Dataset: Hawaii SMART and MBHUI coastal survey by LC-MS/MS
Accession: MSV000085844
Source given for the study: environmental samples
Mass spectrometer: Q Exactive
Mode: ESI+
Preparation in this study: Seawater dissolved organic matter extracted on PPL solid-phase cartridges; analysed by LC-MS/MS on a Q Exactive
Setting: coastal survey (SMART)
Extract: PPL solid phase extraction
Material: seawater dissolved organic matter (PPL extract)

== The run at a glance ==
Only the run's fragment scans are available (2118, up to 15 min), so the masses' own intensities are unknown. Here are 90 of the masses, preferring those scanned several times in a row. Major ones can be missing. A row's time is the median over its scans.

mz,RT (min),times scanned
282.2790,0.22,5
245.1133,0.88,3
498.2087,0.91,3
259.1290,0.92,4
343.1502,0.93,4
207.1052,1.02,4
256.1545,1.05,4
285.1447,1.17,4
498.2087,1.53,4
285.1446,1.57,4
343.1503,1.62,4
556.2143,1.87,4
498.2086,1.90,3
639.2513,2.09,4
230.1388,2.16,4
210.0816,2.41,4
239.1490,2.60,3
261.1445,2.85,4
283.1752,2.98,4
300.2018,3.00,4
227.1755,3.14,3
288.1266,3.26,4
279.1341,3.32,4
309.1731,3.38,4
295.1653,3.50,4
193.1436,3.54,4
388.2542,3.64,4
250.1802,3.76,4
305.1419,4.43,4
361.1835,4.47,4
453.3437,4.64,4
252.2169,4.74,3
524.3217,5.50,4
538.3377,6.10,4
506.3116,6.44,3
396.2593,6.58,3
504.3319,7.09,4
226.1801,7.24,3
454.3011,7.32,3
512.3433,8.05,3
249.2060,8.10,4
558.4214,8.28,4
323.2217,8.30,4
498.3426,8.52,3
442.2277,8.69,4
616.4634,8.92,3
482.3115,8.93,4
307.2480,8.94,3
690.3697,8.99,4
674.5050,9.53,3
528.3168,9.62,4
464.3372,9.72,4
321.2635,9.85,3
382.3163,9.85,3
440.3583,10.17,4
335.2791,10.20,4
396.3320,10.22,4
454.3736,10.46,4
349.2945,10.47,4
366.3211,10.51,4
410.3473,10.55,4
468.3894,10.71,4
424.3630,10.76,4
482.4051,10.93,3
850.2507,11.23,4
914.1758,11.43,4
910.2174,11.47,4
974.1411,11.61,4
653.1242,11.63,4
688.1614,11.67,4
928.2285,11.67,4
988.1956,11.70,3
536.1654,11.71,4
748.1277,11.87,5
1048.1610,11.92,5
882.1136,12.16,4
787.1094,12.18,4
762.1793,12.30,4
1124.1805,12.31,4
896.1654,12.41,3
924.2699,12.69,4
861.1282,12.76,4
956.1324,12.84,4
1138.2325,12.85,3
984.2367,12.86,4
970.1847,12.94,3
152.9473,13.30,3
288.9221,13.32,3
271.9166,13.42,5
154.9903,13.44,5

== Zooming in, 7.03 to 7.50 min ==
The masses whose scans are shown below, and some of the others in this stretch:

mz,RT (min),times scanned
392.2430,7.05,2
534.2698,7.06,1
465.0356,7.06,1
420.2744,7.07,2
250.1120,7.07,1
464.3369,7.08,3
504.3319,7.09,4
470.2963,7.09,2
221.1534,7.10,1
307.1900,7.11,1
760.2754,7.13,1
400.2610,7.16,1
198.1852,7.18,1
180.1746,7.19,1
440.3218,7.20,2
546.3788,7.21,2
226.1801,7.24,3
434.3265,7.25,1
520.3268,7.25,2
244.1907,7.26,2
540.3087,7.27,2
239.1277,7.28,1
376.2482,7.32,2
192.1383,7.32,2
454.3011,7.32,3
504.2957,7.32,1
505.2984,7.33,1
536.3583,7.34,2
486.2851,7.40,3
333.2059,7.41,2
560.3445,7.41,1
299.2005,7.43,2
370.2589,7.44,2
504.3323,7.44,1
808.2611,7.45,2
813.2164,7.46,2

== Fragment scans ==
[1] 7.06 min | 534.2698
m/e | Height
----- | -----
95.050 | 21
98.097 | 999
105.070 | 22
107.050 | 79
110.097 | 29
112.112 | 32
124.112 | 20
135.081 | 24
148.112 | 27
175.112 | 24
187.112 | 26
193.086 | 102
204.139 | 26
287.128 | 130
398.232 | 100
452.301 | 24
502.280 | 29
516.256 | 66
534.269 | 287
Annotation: Best formula C28H39NO9 as [M+H]+; not identified further.
Assigned peaks: 534.269 C28H40NO9+ precursor; 398.232 C24H32NO4+ (loss of C4H8O5); 287.128 C17H19O4+; 193.086 C11H13O3+; 107.050 C7H7O+; 98.097 C6H12N+

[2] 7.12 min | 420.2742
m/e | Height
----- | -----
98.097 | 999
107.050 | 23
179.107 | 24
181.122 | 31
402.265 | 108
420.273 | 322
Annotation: Ion formula C24H38NO5+; adduct and structure open.
Assigned peaks: 420.273 C24H38NO5+ precursor; 402.265 C24H36NO4+ (loss of H2O); 98.097 C6H12N+

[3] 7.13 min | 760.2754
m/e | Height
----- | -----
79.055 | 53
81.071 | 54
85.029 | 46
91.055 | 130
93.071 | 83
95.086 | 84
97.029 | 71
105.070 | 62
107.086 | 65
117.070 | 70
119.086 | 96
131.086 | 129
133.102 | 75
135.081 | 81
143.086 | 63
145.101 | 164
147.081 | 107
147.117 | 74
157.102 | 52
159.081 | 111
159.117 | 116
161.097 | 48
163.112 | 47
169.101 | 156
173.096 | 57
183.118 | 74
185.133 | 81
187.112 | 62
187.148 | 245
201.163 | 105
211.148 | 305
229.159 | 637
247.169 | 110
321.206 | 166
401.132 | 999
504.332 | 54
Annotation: Small ions: 159.117 C12H15+, 157.102 C12H13+, 147.117 C11H15+, 145.101 C11H13+, 143.086 C11H11+, 135.081 C9H11O+, 133.102 C10H13+, 131.086 C10H11+, 119.086 C9H11+, 117.070 C9H9+, 107.086 C8H11+, 105.070 C8H9+, 97.029 C5H5O2+, 95.086 C7H11+, 93.071 C7H9+, 91.055 C7H7+, 81.071 C6H9+, 79.055 C6H7+. Formula: undetermined. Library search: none.

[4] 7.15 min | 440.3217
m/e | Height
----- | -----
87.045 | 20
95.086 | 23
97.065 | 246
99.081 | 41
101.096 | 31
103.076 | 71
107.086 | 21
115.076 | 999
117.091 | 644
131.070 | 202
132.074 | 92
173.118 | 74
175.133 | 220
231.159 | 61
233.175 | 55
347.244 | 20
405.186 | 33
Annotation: Likely formula C21H42O8 ([M+NH4]+, ion C21H46NO8+).
Assigned peaks: 233.175 C12H25O4+; 231.159 C12H23O4+; 175.133 C9H19O3+; 173.118 C9H17O3+; 131.070 C6H11O3+; 117.091 C6H13O2+; 115.076 C6H11O2+; 103.076 C5H11O2+; 99.081 C6H11O+; 97.065 C6H9O+
Ranked candidates for C21H42O8 [M+NH4]+: 0.13 CC(O)COC(C)COC(C)COC(C)COC(C)COC(C)COCC1CO1 (in silico); 0.87 something else

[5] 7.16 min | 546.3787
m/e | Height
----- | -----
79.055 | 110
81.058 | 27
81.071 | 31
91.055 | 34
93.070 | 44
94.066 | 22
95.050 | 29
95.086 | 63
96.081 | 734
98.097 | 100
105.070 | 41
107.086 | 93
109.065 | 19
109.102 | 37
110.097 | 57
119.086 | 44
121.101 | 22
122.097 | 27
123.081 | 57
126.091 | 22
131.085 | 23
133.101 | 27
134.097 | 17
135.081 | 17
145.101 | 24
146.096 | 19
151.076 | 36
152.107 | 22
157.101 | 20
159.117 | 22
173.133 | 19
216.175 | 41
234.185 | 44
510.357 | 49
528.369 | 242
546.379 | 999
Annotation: Ion formula C32H52NO6+; adduct and structure open.
Assigned peaks: 546.379 C32H52NO6+ precursor; 528.369 C32H50NO5+ (loss of H2O); 510.357 C32H48NO4+ (loss of 2 H2O); 234.185 C15H24NO+; 216.175 C15H22N+; 151.076 C9H11O2+; 123.081 C8H11O+; 119.086 C9H11+; 110.097 C7H12N+; 109.102 C8H13+; 107.086 C8H11+; 105.070 C8H9+; 98.097 C6H12N+; 96.081 C6H10N+; 95.086 C7H11+; 93.070 C7H9+; 91.055 C7H7+; 81.071 C6H9+; 79.055 C6H7+

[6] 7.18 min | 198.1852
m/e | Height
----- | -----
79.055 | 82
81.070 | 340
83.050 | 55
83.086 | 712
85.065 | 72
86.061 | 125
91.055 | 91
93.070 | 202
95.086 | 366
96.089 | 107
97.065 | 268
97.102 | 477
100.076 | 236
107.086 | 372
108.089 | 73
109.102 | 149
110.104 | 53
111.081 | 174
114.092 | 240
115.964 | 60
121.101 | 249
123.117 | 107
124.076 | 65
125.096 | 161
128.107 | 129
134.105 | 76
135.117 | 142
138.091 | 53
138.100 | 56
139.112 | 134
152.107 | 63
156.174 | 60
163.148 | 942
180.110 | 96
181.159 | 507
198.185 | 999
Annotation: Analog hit: 3-hydroxylauric acid | CCCCCCCCCC(O)CC(=O)O | [M+H-H2O]+ | delta -0.9840 | +HN -O. Ion formula C12H24NO+. Reads as O replaced by NH (such as acid to amide). Treat the relationship as a lead only.
Assigned peaks: 198.185 C12H24NO+ precursor; 181.159 C12H21O+ (loss of NH3); 163.148 C12H19+ (loss of H2O + NH3); 139.112 C9H15O+ (loss of C3H9N); 135.117 C10H15+; 128.107 C7H14NO+ (loss of C5H10); 125.096 C8H13O+ (loss of C4H11N); 123.117 C9H15+ (loss of C3H9NO); 121.101 C9H13+; 114.092 C6H12NO+ (loss of C6H12); 111.081 C7H11O+ (loss of C5H13N); 109.102 C8H13+ (loss of C4H11NO); 107.086 C8H11+; 100.076 C5H10NO+ (loss of C7H14); 97.102 C7H13+ (loss of C5H11NO); 97.065 C6H9O+ (loss of C6H15N); 95.086 C7H11+ (loss of C5H13NO); 93.070 C7H9+; 86.061 C4H8NO+ (loss of C8H16); 85.065 C5H9O+ (loss of C7H15N); 83.086 C6H11+ (loss of C6H13NO); 83.050 C5H7O+ (loss of C7H17N); 81.070 C6H9+ (loss of C6H15NO); 79.055 C6H7+

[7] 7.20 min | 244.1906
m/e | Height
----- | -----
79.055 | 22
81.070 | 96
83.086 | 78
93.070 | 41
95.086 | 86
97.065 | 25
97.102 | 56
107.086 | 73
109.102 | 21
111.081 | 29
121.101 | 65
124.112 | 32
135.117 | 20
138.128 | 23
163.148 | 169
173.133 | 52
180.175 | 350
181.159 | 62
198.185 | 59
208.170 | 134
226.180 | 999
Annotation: Likely formula C13H25NO3 ([M+H]+, ion C13H26NO3+). Class: Fatty Acyls.
Assigned peaks: 226.180 C13H24NO2+ (loss of H2O); 208.170 C13H22NO+ (loss of 2 H2O); 198.185 C12H24NO+ (loss of CH2O2); 181.159 C12H21O+ (loss of CH5NO2); 180.175 C12H22N+ (loss of CH2O2 + H2O); 173.133 C13H17+; 163.148 C12H19+; 121.101 C9H13+; 107.086 C8H11+; 97.102 C7H13+ (loss of C6H13NO3); 95.086 C7H11+ (loss of C6H15NO3); 93.070 C7H9+; 83.086 C6H11+ (loss of C7H15NO3); 81.070 C6H9+ (loss of C7H17NO3)
Ranked candidates for C13H25NO3 [M+H]+: 0.21 13-amino-13-oxotridecanoic acid, NC(=O)CCCCCCCCCCCC(=O)O (in silico); 0.79 something else

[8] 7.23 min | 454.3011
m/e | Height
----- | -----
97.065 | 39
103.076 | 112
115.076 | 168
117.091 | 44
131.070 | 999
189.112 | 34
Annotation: Ion formula probably C21H44NO9+.
Assigned peaks: 131.070 C6H11O3+; 117.091 C6H13O2+; 115.076 C6H11O2+; 103.076 C5H11O2+

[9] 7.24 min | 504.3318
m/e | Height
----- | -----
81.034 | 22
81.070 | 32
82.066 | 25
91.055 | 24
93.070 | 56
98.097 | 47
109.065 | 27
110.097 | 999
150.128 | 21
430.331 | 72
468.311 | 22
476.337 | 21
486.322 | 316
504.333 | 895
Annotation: Ion formula C29H46NO6+; adduct and structure open.
Assigned peaks: 504.333 C29H46NO6+ precursor; 486.322 C29H44NO5+ (loss of H2O); 430.331 C27H44NO3+ (loss of C2H2O3); 110.097 C7H12N+; 98.097 C6H12N+; 93.070 C7H9+

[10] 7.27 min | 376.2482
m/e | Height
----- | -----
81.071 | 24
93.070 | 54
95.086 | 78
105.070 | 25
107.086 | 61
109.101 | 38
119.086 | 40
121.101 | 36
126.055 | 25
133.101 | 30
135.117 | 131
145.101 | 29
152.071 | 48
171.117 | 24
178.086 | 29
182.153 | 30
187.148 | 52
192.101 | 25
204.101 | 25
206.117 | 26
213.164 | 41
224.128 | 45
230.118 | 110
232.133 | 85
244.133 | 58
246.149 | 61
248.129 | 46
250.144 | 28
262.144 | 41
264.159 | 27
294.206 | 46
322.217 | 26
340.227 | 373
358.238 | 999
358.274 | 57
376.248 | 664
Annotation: Ion formula C22H34NO4+; adduct and structure open.
Assigned peaks: 376.248 C22H34NO4+ precursor; 358.238 C22H32NO3+ (loss of H2O); 340.227 C22H30NO2+ (loss of 2 H2O); 262.144 C15H20NO3+ (loss of C7H14O); 248.129 C14H18NO3+ (loss of C8H16O); 246.149 C15H20NO2+ (loss of C7H14O2); 244.133 C15H18NO2+ (loss of C7H16O2); 232.133 C14H18NO2+ (loss of C8H16O2); 230.118 C14H16NO2+ (loss of C8H18O2); 224.128 C12H18NO3+ (loss of C10H16O); 213.164 C16H21+ (loss of C6H13NO4); 187.148 C14H19+ (loss of C8H15NO4); 152.071 C8H10NO2+; 135.117 C10H15+; 119.086 C9H11+; 107.086 C8H11+; 95.086 C7H11+; 93.070 C7H9+

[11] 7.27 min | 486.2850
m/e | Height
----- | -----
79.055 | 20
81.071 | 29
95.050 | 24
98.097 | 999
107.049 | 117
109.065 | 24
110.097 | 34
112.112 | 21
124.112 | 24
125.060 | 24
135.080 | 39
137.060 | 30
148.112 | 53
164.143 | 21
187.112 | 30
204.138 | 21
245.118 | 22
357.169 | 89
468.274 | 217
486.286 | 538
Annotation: Ion formula C28H40NO6+; adduct and structure open.
Assigned peaks: 486.286 C28H40NO6+ precursor; 468.274 C28H38NO5+ (loss of H2O); 148.112 C10H14N+; 107.049 C7H7O+; 98.097 C6H12N+

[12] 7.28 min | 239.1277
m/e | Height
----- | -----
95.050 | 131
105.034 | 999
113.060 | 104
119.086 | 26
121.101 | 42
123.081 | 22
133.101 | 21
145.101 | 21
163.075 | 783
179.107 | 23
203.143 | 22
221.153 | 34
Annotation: Likely formula C13H18O4 ([M+H]+, ion C13H19O4+).
Assigned peaks: 163.075 C10H11O2+ (loss of C3H8O2); 121.101 C9H13+ (loss of C4H6O4); 113.060 C6H9O2+ (loss of C7H10O2); 105.034 C7H5O+ (loss of C6H14O3); 95.050 C6H7O+ (loss of C7H12O3)

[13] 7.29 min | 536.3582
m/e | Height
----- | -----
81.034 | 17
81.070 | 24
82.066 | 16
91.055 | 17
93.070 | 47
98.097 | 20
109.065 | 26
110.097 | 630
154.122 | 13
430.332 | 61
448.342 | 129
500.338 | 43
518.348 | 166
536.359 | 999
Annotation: Ion formula C30H50NO7+; adduct and structure open.
Assigned peaks: 536.359 C30H50NO7+ precursor; 518.348 C30H48NO6+ (loss of H2O); 500.338 C30H46NO5+ (loss of 2 H2O); 448.342 C27H46NO4+ (loss of C3H4O3); 430.332 C27H44NO3+ (loss of C3H6O4); 110.097 C7H12N+; 109.065 C7H9O+; 93.070 C7H9+

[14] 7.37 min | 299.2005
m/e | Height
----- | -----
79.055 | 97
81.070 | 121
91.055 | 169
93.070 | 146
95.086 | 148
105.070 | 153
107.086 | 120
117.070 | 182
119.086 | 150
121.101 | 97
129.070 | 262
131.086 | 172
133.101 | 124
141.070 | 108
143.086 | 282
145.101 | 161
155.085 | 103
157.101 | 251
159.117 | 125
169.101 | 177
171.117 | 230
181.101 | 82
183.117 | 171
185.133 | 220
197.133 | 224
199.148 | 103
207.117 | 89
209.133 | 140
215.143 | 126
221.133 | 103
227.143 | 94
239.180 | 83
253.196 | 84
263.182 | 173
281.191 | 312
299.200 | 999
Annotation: Ion formula C20H27O2+; adduct and structure open.
Assigned peaks: 299.200 C20H27O2+ precursor; 281.191 C20H25O+ (loss of H2O); 253.196 C19H25+ (loss of CH2O2); 239.180 C18H23+ (loss of C2H4O2); 227.143 C16H19O+ (loss of C4H8O); 221.133 C17H17+; 215.143 C15H19O+ (loss of C5H8O); 209.133 C16H17+ (loss of C4H10O2); 199.148 C15H19+ (loss of C5H8O2); 197.133 C15H17+ (loss of C5H10O2); 185.133 C14H17+ (loss of C6H10O2); 183.117 C14H15+ (loss of C6H12O2); 181.101 C14H13+ (loss of C6H14O2); 171.117 C13H15+ (loss of C7H12O2); 169.101 C13H13+ (loss of C7H14O2); 159.117 C12H15+ (loss of C8H12O2); 157.101 C12H13+ (loss of C8H14O2); 155.085 C12H11+ (loss of C8H16O2); 145.101 C11H13+ (loss of C9H14O2); 143.086 C11H11+ (loss of C9H16O2); 141.070 C11H9+ (loss of C9H18O2); 133.101 C10H13+ (loss of C10H14O2); 131.086 C10H11+ (loss of C10H16O2); 129.070 C10H9+ (loss of C10H18O2); 121.101 C9H13+ (loss of C11H14O2); 119.086 C9H11+ (loss of C11H16O2); 117.070 C9H9+ (loss of C11H18O2); 107.086 C8H11+ (loss of C12H16O2); 105.070 C8H9+ (loss of C12H18O2); 95.086 C7H11+; 93.070 C7H9+; 91.055 C7H7+; 81.070 C6H9+; 79.055 C6H7+

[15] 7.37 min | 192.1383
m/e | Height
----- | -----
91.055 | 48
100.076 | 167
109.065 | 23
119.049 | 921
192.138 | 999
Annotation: DEET, CCN(CC)C(=O)c1cccc(C)c1 or a close isomer (C12H17NO, [M+H]+). Class: Benzene and substituted derivatives.
Assigned peaks: 192.138 C12H18NO+ precursor; 119.049 C8H7O+ (loss of C4H11N); 100.076 C5H10NO+ (loss of C7H8); 91.055 C7H7+ (loss of C5H11NO)
Ranked candidates for C12H17NO [M+H]+: 0.47 DEET, CCN(CC)C(=O)c1cccc(C)c1; 0.53 something else

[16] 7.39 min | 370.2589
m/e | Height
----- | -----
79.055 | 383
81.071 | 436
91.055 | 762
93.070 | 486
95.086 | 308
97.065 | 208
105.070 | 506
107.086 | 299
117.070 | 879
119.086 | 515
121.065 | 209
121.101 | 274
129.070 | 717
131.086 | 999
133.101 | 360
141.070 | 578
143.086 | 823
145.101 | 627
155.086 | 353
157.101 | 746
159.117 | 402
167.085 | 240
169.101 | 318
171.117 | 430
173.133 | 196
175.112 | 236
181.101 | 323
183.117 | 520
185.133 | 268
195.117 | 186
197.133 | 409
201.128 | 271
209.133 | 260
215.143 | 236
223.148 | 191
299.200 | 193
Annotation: Ion formula C20H36NO5+; adduct and structure open.
Assigned peaks: 299.200 C20H27O2+; 223.148 C17H19+; 201.128 C14H17O+; 197.133 C15H17+; 195.117 C15H15+; 185.133 C14H17+; 183.117 C14H15+; 181.101 C14H13+; 175.112 C12H15O+; 173.133 C13H17+; 171.117 C13H15+; 169.101 C13H13+; 167.085 C13H11+; 159.117 C12H15+; 157.101 C12H13+; 155.086 C12H11+; 145.101 C11H13+; 143.086 C11H11+; 141.070 C11H9+; 133.101 C10H13+; 131.086 C10H11+; 129.070 C10H9+; 121.101 C9H13+; 121.065 C8H9O+; 119.086 C9H11+; 117.070 C9H9+; 107.086 C8H11+; 105.070 C8H9+; 97.065 C6H9O+; 95.086 C7H11+; 93.070 C7H9+; 91.055 C7H7+; 81.071 C6H9+; 79.055 C6H7+

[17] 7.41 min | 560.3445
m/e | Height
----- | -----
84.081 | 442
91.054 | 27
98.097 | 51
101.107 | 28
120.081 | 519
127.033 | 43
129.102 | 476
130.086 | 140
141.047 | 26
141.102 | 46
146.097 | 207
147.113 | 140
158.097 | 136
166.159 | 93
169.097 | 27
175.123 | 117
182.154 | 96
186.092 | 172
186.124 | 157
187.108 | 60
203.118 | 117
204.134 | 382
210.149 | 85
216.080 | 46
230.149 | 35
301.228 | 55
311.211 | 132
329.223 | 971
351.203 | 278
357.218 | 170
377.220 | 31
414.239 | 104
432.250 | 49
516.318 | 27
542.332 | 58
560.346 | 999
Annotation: Ion formula C29H46N5O6+; adduct and structure open.
Assigned peaks: 560.346 C29H46N5O6+ precursor; 432.250 C23H34N3O5+ (loss of C6H12N2O); 414.239 C23H32N3O4+ (loss of C6H14N2O2); 357.218 C21H29N2O3+; 351.203 C17H27N4O4+; 329.223 C20H29N2O2+; 311.211 C18H25N5+•; 301.228 C19H29N2O+; 216.080 C16H10N+; 210.149 C12H20NO2+; 204.134 C8H18N3O3+; 203.118 C12H15N2O+; 187.108 C8H15N2O3+; 186.124 C8H16N3O2+; 186.092 C12H12NO+; 182.154 C11H20NO+; 175.123 C11H15N2+; 166.159 C11H20N+; 158.097 C11H12N+; 147.113 C6H15N2O2+; 146.097 C10H12N+; 141.102 C7H13N2O+; 130.086 C6H12NO2+; 129.102 C6H13N2O+; 120.081 C8H10N+; 98.097 C6H12N+; 84.081 C5H10N+

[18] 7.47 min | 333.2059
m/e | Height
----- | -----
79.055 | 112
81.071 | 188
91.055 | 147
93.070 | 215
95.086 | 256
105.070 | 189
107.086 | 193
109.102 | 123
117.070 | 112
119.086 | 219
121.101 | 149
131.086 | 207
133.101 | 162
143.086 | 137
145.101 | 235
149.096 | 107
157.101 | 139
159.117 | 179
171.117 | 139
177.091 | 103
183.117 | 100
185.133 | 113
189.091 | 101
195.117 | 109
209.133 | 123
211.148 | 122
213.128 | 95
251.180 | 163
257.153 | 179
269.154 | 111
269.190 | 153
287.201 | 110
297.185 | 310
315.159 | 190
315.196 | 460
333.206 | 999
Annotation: Likely formula C20H28O4 ([M+H]+, ion C20H29O4+).
Assigned peaks: 333.206 C20H29O4+ precursor; 315.196 C20H27O3+ (loss of H2O); 297.185 C20H25O2+ (loss of 2 H2O); 287.201 C19H27O2+ (loss of CH2O2); 269.190 C19H25O+ (loss of CH2O2 + H2O); 269.154 C18H21O2+; 257.153 C17H21O2+ (loss of C3H8O2); 251.180 C19H23+; 213.128 C15H17O+ (loss of C5H12O3); 211.148 C16H19+ (loss of C4H10O4); 189.091 C12H13O2+ (loss of C8H16O2); 185.133 C14H17+ (loss of C6H12O4); 183.117 C14H15+ (loss of C6H14O4); 177.091 C11H13O2+ (loss of C9H16O2); 171.117 C13H15+ (loss of C7H14O4); 159.117 C12H15+ (loss of C8H14O4); 157.101 C12H13+ (loss of C8H16O4); 149.096 C10H13O+ (loss of C10H16O3); 145.101 C11H13+ (loss of C9H16O4); 143.086 C11H11+ (loss of C9H18O4); 133.101 C10H13+; 131.086 C10H11+; 121.101 C9H13+; 119.086 C9H11+; 117.070 C9H9+; 109.102 C8H13+; 107.086 C8H11+; 105.070 C8H9+; 95.086 C7H11+; 93.070 C7H9+; 91.055 C7H7+; 81.071 C6H9+; 79.055 C6H7+
Ranked candidates: 0.15 Andrographolide, C=C1CCC2C(C)(CO)C(O)CCC2(C)C1CC=C1C(=O)OCC1O as [M+H-H2O]+; 0.05 C=C1CCC2C(C)(CO)C(O)CCC2(C)C1C=CC1=CCOC1=O as [M+H]+; 0.80 something else

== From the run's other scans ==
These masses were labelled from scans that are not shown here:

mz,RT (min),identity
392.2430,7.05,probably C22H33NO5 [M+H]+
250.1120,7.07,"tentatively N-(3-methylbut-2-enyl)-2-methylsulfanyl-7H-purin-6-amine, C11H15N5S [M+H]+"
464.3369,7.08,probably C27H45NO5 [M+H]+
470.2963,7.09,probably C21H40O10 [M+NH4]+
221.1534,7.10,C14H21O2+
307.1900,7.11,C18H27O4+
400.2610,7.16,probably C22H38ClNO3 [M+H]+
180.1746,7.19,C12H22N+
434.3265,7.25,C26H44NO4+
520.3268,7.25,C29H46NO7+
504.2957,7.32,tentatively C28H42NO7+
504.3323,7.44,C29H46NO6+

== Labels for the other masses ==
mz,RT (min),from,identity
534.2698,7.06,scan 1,probably C28H39NO9 [M+H]+
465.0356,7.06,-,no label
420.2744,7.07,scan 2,C24H38NO5+
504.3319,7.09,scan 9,C29H46NO6+
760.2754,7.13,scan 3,no label
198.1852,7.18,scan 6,C12H24NO+
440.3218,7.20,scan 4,probably C21H42O8 [M+NH4]+
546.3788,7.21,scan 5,C32H52NO6+
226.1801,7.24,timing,probably [M+H-H2O]+ of the molecule that gives 244.1907 (C13H25NO3)
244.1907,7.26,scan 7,probably C13H25NO3 [M+H]+
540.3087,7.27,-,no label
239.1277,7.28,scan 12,probably C13H18O4 [M+H]+
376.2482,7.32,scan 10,C22H34NO4+
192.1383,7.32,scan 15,"DEET or an isomer, C12H17NO [M+H]+"
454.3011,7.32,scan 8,tentatively C21H44NO9+
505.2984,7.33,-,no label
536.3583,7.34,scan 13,C30H50NO7+
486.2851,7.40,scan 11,C28H40NO6+
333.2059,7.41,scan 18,probably C20H28O4 [M+H]+
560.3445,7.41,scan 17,C29H46N5O6+
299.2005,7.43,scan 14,C20H27O2+
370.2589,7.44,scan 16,C20H36NO5+
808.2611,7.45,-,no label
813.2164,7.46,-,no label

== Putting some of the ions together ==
- At 7.26 min, 2 masses probably come from one molecule, C13H25NO3: 244.1907 [M+H]+ and 226.1801 [M+H-H2O]+.